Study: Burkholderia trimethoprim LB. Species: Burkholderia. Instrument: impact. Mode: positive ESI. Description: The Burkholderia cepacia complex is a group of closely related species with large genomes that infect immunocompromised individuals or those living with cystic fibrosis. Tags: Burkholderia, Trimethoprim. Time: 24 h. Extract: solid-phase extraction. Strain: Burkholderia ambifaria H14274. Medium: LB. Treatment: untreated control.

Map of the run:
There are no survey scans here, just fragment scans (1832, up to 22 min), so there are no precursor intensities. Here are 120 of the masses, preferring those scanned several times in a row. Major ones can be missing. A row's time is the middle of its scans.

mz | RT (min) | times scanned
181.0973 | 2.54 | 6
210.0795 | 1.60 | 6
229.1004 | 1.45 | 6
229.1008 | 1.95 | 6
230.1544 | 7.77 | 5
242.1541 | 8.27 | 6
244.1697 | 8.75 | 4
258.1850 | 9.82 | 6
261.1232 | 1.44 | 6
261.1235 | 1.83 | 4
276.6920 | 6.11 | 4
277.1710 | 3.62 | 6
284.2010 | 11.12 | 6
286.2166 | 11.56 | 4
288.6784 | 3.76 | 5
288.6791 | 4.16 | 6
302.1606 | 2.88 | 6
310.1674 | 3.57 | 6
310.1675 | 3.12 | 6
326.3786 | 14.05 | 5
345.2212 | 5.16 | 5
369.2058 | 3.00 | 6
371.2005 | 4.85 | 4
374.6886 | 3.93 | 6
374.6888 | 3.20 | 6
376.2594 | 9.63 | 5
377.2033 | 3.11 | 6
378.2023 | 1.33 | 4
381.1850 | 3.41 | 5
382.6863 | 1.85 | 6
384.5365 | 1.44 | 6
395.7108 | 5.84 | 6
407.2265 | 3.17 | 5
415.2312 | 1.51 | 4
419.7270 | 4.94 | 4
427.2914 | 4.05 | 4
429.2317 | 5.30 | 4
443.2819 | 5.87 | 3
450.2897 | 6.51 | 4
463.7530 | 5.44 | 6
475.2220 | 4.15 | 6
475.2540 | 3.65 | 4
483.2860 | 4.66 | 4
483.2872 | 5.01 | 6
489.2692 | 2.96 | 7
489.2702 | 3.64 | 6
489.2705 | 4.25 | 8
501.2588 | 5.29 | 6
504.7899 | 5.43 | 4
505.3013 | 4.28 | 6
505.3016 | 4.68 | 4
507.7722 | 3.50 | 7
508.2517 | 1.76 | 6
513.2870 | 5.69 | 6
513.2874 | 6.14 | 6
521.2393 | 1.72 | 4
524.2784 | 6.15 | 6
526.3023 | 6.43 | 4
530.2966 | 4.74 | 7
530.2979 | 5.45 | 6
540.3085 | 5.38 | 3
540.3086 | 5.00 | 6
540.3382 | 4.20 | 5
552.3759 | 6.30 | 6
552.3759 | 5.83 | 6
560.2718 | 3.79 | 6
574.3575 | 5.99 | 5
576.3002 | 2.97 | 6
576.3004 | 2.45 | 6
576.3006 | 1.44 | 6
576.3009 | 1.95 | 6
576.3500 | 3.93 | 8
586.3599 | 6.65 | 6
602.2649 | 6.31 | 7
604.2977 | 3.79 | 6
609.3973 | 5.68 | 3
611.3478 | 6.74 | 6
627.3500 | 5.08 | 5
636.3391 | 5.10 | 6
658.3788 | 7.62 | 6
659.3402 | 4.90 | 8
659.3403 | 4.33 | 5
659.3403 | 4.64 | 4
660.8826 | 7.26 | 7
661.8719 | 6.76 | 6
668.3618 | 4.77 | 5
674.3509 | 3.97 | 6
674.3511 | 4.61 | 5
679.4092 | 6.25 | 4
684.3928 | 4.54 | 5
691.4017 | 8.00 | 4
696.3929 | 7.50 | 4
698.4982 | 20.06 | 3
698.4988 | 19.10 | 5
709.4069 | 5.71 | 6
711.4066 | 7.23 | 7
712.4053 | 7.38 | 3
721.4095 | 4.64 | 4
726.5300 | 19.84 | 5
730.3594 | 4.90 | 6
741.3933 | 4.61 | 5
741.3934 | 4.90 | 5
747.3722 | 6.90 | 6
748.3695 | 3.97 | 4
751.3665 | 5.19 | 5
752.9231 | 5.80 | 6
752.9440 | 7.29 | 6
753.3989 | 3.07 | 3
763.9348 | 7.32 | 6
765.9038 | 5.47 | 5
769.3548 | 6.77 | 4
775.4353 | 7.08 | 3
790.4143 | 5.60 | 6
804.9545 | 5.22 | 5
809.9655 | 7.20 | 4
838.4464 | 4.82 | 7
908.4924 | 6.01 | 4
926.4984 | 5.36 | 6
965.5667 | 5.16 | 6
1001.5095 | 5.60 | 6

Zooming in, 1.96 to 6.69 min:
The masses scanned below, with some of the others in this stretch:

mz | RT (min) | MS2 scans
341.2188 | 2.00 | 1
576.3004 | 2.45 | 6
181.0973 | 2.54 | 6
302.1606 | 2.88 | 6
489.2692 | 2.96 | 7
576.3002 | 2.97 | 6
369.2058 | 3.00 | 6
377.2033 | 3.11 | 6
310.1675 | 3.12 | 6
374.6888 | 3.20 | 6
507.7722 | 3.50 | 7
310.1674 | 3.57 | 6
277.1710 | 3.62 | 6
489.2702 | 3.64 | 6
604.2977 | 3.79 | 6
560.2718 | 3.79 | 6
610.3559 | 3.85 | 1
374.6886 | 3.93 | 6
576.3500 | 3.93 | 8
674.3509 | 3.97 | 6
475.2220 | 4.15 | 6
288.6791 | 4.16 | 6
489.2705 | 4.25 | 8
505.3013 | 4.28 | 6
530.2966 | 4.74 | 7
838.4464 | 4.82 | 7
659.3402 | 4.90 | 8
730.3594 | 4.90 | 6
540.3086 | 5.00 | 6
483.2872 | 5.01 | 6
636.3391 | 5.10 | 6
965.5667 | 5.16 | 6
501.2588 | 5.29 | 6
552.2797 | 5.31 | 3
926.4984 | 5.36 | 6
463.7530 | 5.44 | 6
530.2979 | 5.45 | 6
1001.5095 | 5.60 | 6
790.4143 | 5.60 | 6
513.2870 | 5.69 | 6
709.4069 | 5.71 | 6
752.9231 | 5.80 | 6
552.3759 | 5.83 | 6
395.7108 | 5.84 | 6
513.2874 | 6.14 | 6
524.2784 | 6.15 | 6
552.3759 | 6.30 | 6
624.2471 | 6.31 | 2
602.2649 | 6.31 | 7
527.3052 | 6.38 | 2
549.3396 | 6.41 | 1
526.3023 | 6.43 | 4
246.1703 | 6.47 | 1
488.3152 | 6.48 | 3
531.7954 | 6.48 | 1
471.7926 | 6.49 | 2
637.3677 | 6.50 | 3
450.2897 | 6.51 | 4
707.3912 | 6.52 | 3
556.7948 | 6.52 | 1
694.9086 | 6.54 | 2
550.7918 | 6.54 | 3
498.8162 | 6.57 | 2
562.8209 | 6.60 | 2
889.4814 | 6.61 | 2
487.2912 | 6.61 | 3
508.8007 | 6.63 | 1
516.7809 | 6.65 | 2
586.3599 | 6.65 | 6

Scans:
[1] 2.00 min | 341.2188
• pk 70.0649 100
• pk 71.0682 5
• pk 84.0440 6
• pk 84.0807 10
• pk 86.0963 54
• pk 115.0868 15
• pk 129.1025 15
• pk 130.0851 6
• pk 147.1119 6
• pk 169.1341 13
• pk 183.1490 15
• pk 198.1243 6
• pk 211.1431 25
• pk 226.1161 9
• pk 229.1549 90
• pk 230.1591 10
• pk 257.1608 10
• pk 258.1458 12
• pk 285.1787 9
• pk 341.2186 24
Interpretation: Likely formula C16H28N4O4 ([M+H]+, ion C16H29N4O4+). Estimated probability 0.94.

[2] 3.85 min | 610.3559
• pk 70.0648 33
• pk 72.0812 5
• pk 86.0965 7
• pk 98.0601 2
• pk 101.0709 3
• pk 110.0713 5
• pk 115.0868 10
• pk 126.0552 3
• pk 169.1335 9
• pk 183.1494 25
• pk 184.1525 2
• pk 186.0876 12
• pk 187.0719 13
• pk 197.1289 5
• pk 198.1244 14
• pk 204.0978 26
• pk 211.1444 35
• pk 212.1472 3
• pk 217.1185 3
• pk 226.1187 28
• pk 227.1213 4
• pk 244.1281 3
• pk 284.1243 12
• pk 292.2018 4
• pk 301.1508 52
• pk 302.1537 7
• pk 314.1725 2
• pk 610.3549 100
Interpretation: Composition C28H48N7O8+; not identified further. Estimated probability 0.98.

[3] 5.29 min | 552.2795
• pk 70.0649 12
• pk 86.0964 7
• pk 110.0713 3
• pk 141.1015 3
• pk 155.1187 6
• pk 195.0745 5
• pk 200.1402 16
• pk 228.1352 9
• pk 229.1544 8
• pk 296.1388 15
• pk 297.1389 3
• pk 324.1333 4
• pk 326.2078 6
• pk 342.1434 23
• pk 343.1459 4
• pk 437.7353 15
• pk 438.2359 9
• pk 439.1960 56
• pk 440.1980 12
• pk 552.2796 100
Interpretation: Likely formula C27H39N5O6 ([M+Na]+, ion C27H39N5NaO6+). Estimated probability 0.91.
Candidates for C27H39N5O6 [M+Na]+, with the chance of each:
- CCC(C)C(NC(=O)C1CCCN1C(=O)C(Cc1ccccc1)NC(=O)CNC(=O)C1CCCN1)C(=O)O (in silico), p=0.07
- CCC(C)C(NC(=O)C1CCCN1C(=O)C(Cc1ccccc1)NC(=O)C1CCCN1C(=O)CN)C(=O)O, p=0.04
- CC(C)CC(NC(=O)C1CCCN1C(=O)C(Cc1ccccc1)NC(=O)CNC(=O)C1CCCN1)C(=O)O (in silico), p=0.03
- not listed, p=0.86

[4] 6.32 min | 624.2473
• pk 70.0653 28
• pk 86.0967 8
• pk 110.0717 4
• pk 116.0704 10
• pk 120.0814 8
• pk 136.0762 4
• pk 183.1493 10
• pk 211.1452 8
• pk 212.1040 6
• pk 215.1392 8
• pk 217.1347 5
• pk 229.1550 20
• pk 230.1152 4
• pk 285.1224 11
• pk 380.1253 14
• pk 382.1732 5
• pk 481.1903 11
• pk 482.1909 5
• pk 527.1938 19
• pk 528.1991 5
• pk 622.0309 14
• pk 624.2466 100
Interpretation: Likely formula C29H39N5O7S ([M+Na]+, ion C29H39N5NaO7S+). Estimated probability 0.98.

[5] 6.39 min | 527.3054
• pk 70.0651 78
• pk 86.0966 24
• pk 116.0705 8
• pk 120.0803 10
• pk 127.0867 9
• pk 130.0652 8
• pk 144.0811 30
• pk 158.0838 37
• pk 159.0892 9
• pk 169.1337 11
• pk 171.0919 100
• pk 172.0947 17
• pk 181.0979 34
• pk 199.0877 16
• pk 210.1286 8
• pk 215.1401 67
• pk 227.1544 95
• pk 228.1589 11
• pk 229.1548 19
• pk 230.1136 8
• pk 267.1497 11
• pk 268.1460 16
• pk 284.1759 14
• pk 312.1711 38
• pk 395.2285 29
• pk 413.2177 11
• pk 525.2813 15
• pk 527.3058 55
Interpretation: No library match. No confident formula. Small ions: 171.0919 C11H11N2+, 144.0811 C10H10N+, 127.0867 C6H11N2O+, 86.0966 C5H12N+, 70.0651 C4H8N+.

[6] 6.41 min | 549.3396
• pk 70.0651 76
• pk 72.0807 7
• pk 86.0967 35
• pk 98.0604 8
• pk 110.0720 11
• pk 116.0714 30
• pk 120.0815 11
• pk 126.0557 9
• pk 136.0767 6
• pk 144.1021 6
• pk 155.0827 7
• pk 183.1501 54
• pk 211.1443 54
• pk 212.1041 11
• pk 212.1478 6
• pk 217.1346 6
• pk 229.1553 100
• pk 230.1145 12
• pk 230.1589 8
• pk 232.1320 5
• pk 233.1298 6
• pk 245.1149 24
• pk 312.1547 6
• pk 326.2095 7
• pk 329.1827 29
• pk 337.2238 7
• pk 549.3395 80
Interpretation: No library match. No confident formula. Small ions: 126.0557 C6H8NO2+, 116.0714 C5H10NO2+, 98.0604 C5H8NO+, 86.0967 C5H12N+, 70.0651 C4H8N+.

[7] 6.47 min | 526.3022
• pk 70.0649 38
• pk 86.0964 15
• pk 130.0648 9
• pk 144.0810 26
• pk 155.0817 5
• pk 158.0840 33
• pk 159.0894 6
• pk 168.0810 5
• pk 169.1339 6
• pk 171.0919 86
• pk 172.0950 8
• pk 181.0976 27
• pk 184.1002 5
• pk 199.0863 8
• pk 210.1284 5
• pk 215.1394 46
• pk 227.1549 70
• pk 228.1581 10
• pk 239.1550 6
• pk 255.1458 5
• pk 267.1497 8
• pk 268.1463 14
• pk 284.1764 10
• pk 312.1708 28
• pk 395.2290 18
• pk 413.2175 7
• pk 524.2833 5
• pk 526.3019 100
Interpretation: Best ion formula, uncertain: C28H40N5O5+. Estimated probability 0.66.
Candidates for C28H39N5O5 [M+H]+, with the chance of each:
- CC(C)CC1NC(C(=O)NCC(=O)N2CCCC2C(=O)NC(C(=O)O)C(C)C)Cc2c[nH]c3cccc1c23 (in silico), p=0.11
- not listed, p=0.89

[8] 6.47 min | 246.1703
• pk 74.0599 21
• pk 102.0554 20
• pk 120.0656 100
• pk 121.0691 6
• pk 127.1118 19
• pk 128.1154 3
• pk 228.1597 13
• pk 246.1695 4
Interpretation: Composition C12H24NO4+; not identified further. Estimated probability 1.00.

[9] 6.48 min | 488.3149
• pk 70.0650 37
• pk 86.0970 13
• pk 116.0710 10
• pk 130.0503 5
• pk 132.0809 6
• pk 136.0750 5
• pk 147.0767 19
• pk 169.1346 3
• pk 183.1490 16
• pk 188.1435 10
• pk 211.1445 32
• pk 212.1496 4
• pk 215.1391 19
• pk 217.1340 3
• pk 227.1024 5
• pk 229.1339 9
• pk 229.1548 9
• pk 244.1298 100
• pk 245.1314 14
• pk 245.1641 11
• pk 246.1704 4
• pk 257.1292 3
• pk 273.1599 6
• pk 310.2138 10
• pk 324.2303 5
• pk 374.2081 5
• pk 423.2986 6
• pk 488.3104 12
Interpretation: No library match. No confident formula. Small ions: 147.0767 C5H11N2O3+, 132.0809 C9H10N+, 116.0710 C5H10NO2+, 86.0970 C5H12N+, 70.0650 C4H8N+.

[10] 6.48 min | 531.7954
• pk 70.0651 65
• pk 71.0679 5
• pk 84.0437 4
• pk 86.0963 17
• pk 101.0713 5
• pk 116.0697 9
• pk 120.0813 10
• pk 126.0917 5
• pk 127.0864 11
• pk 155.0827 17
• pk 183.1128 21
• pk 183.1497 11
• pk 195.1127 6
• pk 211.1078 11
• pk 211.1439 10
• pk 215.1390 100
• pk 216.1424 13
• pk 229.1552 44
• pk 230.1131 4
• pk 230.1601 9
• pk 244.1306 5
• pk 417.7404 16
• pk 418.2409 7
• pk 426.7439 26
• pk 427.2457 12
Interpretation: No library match. No confident formula. Small ions: 126.0917 C7H12NO+, 86.0963 C5H12N+, 70.0651 C4H8N+.

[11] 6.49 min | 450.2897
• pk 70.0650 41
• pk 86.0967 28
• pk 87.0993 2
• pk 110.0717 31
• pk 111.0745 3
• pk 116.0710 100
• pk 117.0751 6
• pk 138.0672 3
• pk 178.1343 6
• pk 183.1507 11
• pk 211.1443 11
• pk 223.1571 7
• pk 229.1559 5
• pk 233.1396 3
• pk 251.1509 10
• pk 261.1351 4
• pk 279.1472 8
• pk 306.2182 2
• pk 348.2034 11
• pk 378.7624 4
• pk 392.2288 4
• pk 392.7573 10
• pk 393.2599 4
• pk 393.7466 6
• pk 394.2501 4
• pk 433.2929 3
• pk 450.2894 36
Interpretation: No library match. No confident formula. Small ions: 116.0710 C5H10NO2+, 86.0967 C5H12N+, 70.0650 C4H8N+.

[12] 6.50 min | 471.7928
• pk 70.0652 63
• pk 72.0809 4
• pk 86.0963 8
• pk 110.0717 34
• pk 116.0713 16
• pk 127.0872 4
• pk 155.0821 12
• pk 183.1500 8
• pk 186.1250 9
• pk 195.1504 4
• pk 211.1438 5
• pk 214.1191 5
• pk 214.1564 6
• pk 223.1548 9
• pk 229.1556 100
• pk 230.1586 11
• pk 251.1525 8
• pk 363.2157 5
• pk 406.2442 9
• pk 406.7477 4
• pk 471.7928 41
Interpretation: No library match. No confident formula. Small ions: 116.0713 C5H10NO2+, 86.0963 C5H12N+, 70.0652 C4H8N+.

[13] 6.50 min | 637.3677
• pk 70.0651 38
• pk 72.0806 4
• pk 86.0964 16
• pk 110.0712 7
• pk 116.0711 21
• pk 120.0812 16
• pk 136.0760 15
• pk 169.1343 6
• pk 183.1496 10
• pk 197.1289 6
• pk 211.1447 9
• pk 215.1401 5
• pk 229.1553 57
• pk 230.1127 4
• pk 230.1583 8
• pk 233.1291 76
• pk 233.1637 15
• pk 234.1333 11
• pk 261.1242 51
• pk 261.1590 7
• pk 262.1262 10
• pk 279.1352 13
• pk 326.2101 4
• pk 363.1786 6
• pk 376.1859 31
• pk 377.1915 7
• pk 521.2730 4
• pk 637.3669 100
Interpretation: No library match. No confident formula. Small ions: 136.0760 C8H10NO+, 116.0711 C5H10NO2+, 110.0712 C5H8N3+, 86.0964 C5H12N+, 70.0651 C4H8N+.

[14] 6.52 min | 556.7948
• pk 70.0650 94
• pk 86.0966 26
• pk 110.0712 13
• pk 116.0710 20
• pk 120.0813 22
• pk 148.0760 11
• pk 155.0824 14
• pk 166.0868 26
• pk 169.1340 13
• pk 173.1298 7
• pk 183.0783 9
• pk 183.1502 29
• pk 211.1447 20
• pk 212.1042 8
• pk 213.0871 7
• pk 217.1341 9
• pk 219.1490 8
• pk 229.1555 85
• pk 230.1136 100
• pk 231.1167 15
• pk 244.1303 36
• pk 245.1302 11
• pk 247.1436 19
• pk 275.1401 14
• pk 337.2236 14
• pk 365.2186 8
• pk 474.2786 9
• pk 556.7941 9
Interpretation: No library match. No confident formula. Small ions: 169.1340 C9H17N2O+, 116.0710 C5H10NO2+, 110.0712 C5H8N3+, 86.0966 C5H12N+, 70.0650 C4H8N+.

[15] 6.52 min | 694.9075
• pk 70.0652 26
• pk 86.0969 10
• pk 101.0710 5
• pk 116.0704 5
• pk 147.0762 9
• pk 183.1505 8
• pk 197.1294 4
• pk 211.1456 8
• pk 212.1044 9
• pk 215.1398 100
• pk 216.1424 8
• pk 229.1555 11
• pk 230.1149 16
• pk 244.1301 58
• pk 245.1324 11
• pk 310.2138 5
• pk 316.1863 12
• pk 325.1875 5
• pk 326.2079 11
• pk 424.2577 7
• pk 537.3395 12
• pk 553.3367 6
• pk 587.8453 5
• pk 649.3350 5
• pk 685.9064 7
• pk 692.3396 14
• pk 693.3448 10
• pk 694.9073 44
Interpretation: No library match. No confident formula. Small ions: 147.0762 C5H11N2O3+, 101.0710 C4H9N2O+, 86.0969 C5H12N+, 70.0652 C4H8N+.

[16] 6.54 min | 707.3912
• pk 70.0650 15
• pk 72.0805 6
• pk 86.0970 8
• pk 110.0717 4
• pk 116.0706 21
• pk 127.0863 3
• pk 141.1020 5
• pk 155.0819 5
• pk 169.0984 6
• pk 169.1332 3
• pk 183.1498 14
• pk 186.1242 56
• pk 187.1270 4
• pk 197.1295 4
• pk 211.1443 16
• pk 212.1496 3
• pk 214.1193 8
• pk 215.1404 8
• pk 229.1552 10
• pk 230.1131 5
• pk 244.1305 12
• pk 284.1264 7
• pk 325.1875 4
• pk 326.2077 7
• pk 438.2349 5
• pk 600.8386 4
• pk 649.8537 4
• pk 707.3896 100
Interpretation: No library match. No confident formula. Small ions: 155.0819 C7H11N2O2+, 116.0706 C5H10NO2+, 86.0970 C5H12N+, 72.0805 C4H10N+, 70.0650 C4H8N+.

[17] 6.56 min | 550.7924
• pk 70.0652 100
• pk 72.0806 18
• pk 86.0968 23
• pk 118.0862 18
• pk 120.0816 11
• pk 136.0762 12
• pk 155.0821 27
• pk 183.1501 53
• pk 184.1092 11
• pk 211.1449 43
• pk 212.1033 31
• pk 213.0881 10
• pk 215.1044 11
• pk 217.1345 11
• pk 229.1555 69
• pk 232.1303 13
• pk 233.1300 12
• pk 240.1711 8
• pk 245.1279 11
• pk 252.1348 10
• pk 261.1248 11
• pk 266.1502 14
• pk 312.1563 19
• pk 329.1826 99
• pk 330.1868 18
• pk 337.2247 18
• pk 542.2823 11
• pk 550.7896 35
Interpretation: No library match. No confident formula. Small ions: 136.0762 C8H10NO+, 118.0862 C5H12NO2+, 86.0968 C5H12N+, 72.0806 C4H10N+, 70.0652 C4H8N+.

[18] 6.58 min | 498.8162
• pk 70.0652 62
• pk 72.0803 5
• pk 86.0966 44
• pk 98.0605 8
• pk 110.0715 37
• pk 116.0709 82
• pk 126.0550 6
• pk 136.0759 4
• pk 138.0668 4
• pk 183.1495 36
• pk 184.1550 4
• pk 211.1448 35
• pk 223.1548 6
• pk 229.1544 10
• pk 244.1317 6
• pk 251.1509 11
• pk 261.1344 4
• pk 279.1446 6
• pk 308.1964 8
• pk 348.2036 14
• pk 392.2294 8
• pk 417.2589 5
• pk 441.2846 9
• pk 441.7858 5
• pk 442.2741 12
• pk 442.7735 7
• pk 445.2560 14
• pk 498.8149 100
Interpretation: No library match. No confident formula. Small ions: 126.0550 C6H8NO2+, 116.0709 C5H10NO2+, 98.0605 C5H8NO+, 86.0966 C5H12N+, 70.0652 C4H8N+.

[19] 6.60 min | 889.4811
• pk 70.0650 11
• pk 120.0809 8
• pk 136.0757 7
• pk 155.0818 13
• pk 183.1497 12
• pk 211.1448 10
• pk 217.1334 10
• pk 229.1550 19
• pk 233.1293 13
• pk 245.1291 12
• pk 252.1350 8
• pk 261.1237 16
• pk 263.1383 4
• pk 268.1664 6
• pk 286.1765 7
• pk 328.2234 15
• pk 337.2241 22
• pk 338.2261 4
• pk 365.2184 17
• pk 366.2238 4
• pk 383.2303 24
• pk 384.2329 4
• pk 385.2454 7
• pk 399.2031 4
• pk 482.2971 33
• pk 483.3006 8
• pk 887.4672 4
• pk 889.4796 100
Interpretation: Best ion formula, uncertain: C46H65N8O10+. Estimated probability 0.62.

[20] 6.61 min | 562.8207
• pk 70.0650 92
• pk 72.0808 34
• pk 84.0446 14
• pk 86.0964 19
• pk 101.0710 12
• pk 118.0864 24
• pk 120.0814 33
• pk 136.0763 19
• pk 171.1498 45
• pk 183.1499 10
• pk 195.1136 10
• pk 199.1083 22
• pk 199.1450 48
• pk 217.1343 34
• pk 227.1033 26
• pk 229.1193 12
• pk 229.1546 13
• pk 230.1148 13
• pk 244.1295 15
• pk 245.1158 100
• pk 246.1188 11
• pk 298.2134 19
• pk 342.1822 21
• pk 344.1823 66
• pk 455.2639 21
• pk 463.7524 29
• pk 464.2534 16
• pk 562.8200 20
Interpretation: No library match. No confident formula. Small ions: 171.1498 C9H19N2O+, 136.0763 C8H10NO+, 118.0864 C5H12NO2+, 72.0808 C4H10N+, 70.0650 C4H8N+.

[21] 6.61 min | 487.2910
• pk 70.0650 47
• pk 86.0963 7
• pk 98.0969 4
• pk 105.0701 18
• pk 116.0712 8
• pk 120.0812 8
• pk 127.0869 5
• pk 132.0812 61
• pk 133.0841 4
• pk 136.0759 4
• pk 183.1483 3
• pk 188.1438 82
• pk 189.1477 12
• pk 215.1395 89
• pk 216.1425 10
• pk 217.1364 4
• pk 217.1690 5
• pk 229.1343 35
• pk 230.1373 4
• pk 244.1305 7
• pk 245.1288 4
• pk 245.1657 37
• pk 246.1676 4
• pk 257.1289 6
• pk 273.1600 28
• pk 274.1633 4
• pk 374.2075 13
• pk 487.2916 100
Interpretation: Likely formula C26H38N4O5 ([M+H]+, ion C26H39N4O5+). A better scan would help confirm this. Estimated probability 0.70.

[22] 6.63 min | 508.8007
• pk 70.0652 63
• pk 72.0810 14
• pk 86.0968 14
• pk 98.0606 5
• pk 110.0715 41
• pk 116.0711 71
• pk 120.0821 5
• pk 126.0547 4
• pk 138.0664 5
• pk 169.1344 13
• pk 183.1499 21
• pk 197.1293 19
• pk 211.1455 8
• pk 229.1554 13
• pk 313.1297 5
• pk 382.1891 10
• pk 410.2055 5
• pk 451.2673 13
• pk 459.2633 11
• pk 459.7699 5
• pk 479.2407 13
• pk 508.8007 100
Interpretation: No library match. No confident formula. Small ions: 169.1344 C9H17N2O+, 116.0711 C5H10NO2+, 86.0968 C5H12N+, 72.0810 C4H10N+, 70.0652 C4H8N+.

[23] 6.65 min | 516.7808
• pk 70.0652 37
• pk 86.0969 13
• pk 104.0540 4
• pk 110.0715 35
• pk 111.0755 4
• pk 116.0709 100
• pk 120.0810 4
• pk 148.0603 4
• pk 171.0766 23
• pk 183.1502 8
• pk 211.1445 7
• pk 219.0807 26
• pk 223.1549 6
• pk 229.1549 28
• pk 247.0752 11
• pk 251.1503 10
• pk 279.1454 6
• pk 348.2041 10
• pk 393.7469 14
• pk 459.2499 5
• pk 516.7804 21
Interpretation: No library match. No confident formula. Small ions: 171.0766 C7H11N2O3+, 116.0709 C5H10NO2+, 86.0969 C5H12N+, 70.0652 C4H8N+.

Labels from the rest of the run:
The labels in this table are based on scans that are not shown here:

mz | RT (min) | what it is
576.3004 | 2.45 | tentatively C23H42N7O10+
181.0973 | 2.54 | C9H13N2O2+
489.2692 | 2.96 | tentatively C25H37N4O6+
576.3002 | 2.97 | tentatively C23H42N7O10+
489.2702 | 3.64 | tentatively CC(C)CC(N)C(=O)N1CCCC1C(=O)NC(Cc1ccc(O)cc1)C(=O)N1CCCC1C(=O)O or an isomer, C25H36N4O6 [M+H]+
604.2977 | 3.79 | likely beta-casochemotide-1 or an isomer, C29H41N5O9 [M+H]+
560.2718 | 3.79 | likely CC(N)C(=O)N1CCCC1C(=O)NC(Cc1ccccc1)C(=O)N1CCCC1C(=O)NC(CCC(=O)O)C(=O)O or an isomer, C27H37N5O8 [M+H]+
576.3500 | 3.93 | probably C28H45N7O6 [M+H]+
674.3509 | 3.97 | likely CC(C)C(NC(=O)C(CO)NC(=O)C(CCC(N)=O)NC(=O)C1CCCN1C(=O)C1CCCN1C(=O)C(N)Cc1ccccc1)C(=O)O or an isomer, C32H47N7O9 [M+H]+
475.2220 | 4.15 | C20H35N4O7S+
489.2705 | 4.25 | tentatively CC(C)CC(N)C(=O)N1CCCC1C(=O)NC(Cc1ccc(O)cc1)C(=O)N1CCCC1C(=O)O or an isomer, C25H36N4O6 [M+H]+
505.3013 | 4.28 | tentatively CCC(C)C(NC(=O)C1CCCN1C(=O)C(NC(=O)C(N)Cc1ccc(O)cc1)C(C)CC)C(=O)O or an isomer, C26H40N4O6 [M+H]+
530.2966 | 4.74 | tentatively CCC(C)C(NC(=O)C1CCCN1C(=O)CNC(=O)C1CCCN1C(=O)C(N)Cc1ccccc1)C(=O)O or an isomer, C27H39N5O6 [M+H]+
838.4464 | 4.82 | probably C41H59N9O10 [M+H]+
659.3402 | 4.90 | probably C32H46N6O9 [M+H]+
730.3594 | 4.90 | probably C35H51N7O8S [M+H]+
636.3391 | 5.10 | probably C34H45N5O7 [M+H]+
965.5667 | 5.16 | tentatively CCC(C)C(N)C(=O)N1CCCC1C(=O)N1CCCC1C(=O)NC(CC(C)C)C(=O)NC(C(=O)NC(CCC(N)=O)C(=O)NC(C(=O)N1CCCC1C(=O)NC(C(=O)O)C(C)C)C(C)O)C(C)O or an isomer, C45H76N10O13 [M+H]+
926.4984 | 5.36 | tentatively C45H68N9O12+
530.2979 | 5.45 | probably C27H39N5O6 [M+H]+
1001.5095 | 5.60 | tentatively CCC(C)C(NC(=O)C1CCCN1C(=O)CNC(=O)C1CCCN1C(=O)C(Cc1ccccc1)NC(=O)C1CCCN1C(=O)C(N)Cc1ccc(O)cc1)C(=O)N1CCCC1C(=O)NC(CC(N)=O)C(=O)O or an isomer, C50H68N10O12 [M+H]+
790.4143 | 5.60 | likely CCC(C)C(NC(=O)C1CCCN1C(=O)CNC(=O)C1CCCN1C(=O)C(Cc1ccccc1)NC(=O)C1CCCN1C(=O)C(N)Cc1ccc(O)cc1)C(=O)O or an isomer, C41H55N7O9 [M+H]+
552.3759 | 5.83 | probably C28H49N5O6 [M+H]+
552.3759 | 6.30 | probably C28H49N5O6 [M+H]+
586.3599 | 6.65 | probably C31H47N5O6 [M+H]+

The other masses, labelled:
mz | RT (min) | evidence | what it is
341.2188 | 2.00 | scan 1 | probably C16H28N4O4 [M+H]+
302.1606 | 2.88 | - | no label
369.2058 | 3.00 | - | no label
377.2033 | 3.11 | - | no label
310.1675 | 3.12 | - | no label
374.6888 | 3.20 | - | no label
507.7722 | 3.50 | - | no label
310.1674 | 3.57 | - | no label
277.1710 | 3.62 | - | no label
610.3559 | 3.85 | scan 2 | C28H48N7O8+
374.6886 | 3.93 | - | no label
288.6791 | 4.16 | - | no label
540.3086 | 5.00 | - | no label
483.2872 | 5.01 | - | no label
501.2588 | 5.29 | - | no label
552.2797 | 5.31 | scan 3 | probably C27H39N5O6 [M+Na]+
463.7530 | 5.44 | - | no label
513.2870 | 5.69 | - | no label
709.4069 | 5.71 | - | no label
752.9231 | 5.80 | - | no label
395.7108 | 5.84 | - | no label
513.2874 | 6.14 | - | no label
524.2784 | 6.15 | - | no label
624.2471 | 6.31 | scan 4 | probably C29H39N5O7S [M+Na]+
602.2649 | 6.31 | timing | probably [M+H]+ of the molecule that gives 624.2471 (C29H39N5O7S)
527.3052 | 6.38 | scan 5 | no label
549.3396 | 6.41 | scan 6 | no label
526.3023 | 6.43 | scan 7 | tentatively C28H40N5O5+
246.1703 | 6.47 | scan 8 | C12H24NO4+
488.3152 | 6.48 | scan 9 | no label
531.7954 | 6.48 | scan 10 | no label
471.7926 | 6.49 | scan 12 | no label
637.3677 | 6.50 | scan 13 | no label
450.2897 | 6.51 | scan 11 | no label
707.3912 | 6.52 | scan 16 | no label
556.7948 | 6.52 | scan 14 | no label
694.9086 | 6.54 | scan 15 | no label
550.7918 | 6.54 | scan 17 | no label
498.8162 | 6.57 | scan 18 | no label
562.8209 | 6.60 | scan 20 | no label
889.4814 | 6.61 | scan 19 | tentatively C46H65N8O10+
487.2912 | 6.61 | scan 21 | probably C26H38N4O5 [M+H]+
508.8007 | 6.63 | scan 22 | no label
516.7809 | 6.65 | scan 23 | no label

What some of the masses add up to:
- At 6.31 min, 2 masses probably come from one molecule, C29H39N5O7S: 624.2471 [M+Na]+ and 602.2649 [M+H]+.